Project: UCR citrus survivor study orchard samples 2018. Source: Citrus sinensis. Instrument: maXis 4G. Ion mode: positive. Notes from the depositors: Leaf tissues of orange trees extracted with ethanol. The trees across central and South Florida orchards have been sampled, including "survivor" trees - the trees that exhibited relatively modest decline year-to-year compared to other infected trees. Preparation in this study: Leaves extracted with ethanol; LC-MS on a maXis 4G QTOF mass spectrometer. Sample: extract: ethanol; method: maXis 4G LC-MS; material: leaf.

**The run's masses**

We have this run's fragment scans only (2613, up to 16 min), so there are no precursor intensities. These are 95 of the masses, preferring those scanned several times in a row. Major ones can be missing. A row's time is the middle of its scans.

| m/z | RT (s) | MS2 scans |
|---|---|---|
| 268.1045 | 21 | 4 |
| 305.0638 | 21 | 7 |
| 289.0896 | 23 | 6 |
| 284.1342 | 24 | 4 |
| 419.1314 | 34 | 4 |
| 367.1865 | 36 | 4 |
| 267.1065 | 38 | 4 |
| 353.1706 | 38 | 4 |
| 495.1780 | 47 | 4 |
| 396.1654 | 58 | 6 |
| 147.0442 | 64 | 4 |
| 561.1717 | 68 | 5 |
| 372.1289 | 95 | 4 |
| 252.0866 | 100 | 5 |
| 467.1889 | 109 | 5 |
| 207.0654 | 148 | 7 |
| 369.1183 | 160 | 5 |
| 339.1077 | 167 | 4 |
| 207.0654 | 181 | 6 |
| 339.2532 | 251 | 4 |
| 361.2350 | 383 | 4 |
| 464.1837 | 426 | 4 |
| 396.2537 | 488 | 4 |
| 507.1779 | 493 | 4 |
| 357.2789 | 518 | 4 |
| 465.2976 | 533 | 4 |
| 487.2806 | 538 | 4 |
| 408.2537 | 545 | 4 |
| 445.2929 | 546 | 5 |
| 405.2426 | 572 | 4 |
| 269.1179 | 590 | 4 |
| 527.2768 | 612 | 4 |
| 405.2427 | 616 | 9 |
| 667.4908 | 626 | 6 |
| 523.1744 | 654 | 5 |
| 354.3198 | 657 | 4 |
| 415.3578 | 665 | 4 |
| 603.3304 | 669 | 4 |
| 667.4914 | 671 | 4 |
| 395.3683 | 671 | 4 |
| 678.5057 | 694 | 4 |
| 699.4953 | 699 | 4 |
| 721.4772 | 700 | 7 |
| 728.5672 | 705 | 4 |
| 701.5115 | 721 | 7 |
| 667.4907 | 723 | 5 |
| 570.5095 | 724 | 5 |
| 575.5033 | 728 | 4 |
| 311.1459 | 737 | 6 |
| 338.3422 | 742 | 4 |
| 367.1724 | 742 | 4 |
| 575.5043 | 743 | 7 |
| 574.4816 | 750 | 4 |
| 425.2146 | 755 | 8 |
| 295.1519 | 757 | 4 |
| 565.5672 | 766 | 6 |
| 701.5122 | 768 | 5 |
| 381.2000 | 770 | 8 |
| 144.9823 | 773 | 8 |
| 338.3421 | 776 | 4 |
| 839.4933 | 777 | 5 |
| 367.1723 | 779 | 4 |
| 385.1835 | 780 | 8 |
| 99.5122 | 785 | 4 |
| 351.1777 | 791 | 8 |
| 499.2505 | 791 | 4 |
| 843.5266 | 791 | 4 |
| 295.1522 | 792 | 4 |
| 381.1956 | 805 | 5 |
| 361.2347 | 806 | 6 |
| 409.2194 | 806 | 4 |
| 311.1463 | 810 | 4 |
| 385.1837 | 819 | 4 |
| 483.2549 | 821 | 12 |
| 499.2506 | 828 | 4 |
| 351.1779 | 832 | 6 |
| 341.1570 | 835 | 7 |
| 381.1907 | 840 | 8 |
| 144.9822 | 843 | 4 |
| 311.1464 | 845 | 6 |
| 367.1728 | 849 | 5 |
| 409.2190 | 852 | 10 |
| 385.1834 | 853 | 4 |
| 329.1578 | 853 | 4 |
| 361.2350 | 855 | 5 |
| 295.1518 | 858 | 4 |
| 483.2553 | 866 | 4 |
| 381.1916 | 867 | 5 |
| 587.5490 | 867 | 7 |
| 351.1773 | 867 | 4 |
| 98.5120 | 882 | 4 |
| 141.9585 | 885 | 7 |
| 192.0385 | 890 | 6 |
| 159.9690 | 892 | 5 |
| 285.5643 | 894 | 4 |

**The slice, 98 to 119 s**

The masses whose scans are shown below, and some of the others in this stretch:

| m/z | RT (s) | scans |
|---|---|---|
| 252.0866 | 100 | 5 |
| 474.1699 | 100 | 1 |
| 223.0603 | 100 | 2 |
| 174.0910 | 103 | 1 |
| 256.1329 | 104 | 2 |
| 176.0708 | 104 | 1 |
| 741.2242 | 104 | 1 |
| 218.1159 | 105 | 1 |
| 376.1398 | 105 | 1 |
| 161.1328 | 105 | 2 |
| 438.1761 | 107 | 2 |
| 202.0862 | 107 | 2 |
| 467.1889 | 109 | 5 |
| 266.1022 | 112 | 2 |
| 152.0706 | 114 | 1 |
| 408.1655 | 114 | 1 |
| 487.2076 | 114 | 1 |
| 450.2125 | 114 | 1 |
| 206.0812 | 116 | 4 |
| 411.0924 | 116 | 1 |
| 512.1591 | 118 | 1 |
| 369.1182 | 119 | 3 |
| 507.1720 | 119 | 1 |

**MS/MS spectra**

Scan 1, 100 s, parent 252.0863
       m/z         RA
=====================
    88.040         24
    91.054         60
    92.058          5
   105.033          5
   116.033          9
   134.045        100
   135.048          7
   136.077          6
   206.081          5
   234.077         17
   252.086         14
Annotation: [M+H]+ of C12H13NO5. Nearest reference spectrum Phenylacetylaspartic acid, O=C(O)CC(NC(=O)Cc1ccccc1)C(=O)O; the fit is partial, so an isomer is as likely. (Carboxylic acids and derivatives)

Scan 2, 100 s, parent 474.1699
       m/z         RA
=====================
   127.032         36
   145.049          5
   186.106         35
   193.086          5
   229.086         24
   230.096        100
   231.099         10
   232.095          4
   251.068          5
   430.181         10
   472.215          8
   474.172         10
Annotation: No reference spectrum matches. Candidate ion formulas, none certain: C23H28N3O6S+, score 0.18.

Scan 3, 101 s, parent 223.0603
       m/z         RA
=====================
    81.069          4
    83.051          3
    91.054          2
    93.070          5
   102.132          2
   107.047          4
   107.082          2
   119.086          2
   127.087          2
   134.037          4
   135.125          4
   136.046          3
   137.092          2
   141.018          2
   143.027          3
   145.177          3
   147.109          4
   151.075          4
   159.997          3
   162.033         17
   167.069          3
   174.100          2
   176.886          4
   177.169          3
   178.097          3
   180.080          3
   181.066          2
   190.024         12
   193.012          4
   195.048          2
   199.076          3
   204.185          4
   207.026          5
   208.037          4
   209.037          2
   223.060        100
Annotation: Assigned ions: 151.075 C9H11O2+, 93.070 C7H9+. Ion formula probably C11H11O5+.

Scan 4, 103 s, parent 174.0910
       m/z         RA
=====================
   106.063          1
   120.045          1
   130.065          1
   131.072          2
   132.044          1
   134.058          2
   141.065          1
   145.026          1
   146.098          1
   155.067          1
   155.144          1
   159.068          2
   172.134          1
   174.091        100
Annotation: Likely formula C11H11NO ([M+H]+, ion C11H12NO+).

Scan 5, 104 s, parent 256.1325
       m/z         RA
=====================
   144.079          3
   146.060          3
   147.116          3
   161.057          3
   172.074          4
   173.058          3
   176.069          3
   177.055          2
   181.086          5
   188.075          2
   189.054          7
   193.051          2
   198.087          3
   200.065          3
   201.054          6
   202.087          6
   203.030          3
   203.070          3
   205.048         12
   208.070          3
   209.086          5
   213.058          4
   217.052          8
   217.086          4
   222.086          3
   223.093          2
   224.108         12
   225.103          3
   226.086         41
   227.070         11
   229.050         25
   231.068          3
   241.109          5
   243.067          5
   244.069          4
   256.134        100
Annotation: Peaks explained: 226.086 C14H12NO2+, 224.108 C15H14NO+, 202.087 C12H12NO2+, 147.116 C11H15+. Composition C16H18NO2+; not identified further.

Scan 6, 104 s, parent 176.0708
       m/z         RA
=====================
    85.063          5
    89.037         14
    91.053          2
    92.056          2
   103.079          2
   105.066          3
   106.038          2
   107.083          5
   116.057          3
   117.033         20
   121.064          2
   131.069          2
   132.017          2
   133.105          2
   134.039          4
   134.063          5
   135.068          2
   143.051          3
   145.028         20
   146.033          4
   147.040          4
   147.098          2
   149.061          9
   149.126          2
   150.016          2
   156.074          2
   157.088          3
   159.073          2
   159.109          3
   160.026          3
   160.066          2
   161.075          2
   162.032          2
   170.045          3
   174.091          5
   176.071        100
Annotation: Fragment formulas: 145.028 C9H5O2+, 121.064 C8H9O+, 117.033 C8H5O+. Composition C10H10NO2+; not identified further.

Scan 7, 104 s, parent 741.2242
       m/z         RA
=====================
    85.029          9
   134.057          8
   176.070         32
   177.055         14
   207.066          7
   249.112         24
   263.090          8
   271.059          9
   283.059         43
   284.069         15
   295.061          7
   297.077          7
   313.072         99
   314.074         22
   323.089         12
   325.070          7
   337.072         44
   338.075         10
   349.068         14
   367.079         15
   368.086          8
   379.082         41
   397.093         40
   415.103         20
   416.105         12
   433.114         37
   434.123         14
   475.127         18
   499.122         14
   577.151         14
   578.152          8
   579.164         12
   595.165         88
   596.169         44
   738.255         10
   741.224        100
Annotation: [M+H]+ of C33H40O19; a weak lead is CC1OC(OC2C(c3c(O)cc(OC4OC(CO)C(O)C(O)C4O)c4c(=O)cc(-c5ccc(O)cc5)oc34)OC(CO)C(O)C2O)C(O)C(O)C1O or something close to it. Class: Flavonoids.

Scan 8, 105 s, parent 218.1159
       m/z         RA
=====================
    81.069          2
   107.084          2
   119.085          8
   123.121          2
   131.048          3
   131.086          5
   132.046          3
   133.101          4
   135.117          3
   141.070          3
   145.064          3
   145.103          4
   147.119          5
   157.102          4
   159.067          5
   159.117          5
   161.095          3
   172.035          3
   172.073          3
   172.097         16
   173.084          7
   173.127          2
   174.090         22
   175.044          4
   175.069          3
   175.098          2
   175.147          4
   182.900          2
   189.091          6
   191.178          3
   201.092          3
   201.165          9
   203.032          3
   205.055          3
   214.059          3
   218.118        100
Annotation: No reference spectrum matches. Formula: undetermined. Mass differences fit C2H6O to 172.073. Fragments with one fitting formula: 159.117 C12H15+, 141.070 C11H9+, 133.101 C10H13+, 131.086 C10H11+, 119.085 C9H11+.

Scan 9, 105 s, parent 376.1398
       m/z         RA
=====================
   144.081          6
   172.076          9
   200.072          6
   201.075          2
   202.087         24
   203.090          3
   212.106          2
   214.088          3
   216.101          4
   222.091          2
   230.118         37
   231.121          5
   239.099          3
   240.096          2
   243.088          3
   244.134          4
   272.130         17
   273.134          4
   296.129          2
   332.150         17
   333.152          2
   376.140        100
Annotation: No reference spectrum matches. Candidate ion formulas, none certain: C14H27NNaO7S+, score 0.09. Mass differences fit CO2 to 332.150. Fragments with one fitting formula: 144.081 C10H10N+.

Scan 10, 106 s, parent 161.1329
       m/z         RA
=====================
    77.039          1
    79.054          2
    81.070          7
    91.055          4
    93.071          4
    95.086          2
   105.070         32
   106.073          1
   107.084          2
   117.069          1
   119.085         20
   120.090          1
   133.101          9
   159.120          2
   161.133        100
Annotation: Peaks explained: 133.101 C10H13+, 119.085 C9H11+, 105.070 C8H9+, 81.070 C6H9+. Composition C12H17+; not identified further.

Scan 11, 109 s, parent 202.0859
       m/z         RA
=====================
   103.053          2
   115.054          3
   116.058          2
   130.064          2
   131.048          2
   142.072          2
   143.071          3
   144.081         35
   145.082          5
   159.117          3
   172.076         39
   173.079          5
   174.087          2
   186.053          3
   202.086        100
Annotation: Ion formula probably C12H12NO2+. A better scan would help confirm this.

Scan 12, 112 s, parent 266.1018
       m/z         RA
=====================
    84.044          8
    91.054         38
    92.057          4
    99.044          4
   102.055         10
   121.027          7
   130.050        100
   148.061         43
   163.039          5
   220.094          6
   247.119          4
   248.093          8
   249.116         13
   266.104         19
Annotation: Diagnostic: 91.054 benzyl/tropylium. Level 3: C13H15NO5 | [M+H]+ | N-Phenylacetylglutamic acid or isomer | O=C(O)CCC(NC(=O)Cc1ccccc1)C(=O)O. Belongs to Carboxylic acids and derivatives.

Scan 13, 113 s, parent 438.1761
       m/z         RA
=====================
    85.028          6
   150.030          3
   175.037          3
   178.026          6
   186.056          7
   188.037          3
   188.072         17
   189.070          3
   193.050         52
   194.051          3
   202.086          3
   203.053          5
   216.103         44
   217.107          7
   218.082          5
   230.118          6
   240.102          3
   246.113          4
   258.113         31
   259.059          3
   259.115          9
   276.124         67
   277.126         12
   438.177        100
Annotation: Fragment formulas: 276.124 C15H18NO4+, 216.103 C13H14NO2+, 193.050 C10H9O4+. Likely formula C21H27NO9 ([M+H]+, ion C21H28NO9+).

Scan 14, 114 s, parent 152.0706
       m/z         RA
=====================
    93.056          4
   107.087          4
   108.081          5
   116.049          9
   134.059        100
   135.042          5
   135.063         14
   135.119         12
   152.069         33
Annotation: Likely formula C8H9NO2 ([M+H]+, ion C8H10NO2+). A better scan would help confirm this.

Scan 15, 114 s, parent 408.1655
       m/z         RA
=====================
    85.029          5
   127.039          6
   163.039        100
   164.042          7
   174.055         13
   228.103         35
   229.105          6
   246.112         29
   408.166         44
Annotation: Likely formula C20H25NO8 ([M+H]+, ion C20H26NO8+). A better scan would help confirm this.

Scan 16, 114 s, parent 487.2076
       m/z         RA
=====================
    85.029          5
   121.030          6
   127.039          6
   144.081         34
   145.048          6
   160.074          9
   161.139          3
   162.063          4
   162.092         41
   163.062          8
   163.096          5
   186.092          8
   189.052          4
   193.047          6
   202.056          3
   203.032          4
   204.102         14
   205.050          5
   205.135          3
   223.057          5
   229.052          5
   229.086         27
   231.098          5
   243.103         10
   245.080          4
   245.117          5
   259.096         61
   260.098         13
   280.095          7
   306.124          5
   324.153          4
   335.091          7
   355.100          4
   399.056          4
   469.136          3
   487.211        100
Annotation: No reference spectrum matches. Formula: undetermined. Fragments with one fitting formula: 161.139 C6H17N4O+, 144.081 C10H10N+, 85.029 C4H5O2+.

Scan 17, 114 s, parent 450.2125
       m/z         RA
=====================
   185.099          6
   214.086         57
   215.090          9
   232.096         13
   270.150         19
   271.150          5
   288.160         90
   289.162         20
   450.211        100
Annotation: Peaks explained: 288.160 C17H22NO3+, 214.086 C13H12NO2+. Ion formula probably C23H32NO8+.
Structure candidates for C23H31NO8 [M+H]+, most likely first: CN1CCC23c4c5ccc(O)c4OC2C(OC2OC(CO)C(O)C(O)C2O)CCC3C1C5, p=18%; CN1CCC23C4=C5CCC(OC6OC(CO)C(O)C(O)C6O)=C4OC2C(O)C=CC3C1C5, p=3%; other, p=79%

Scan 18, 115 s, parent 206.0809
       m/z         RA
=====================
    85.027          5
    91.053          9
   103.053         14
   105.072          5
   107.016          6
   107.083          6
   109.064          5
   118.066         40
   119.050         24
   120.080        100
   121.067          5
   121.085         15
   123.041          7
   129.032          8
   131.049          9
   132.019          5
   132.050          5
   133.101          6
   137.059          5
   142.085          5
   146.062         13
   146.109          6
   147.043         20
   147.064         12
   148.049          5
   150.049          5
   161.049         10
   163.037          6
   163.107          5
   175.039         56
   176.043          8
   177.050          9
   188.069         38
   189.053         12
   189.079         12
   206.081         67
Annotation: Composition C11H12NO3+; not identified further. A better scan would help confirm this.

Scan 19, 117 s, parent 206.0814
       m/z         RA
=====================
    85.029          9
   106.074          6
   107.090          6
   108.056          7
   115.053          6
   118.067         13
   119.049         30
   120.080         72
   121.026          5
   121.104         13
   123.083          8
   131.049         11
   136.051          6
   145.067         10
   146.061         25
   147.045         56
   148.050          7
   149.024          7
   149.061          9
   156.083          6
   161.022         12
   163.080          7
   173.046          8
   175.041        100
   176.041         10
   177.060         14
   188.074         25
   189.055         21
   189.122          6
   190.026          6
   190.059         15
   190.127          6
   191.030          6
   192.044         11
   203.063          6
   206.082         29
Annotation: Composition C11H12NO3+; not identified further. May be an in-source fragment.

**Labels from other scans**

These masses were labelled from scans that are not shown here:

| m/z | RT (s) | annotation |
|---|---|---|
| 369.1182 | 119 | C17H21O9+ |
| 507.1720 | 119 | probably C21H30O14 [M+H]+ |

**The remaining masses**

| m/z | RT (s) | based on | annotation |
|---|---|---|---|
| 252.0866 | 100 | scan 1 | tentatively Phenylacetylaspartic acid or an isomer, C12H13NO5 [M+H]+ |
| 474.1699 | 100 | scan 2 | unlabelled |
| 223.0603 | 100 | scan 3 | tentatively C11H11O5+ |
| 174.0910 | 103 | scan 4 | probably C11H11NO [M+H]+ |
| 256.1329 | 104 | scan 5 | probably C16H18NO2+ |
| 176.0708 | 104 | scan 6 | probably C10H10NO2+ |
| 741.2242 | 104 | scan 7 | tentatively CC1OC(OC2C(c3c(O)cc(OC4OC(CO)C(O)C(O)C4O)c4c(=O)cc(-c5ccc(O)cc5)oc34)OC(CO)C(O)C2O)C(O)C(O)C1O or an isomer, C33H40O19 [M+H]+ |
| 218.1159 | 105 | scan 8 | unlabelled |
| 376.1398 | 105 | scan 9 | unlabelled |
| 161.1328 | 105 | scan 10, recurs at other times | C12H17+ (perhaps background, or a peak's tail) |
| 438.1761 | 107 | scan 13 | probably C21H27NO9 [M+H]+ |
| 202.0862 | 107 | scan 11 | tentatively C12H12NO2+ |
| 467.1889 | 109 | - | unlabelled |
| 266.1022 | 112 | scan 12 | tentatively N-Phenylacetylglutamic acid or an isomer, C13H15NO5 [M+H]+ |
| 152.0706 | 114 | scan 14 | probably C8H9NO2 [M+H]+ |
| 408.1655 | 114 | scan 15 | probably C20H25NO8 [M+H]+ |
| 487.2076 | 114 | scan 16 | unlabelled |
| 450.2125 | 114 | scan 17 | tentatively C23H32NO8+ |
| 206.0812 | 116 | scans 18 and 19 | probably C11H12NO3+ |
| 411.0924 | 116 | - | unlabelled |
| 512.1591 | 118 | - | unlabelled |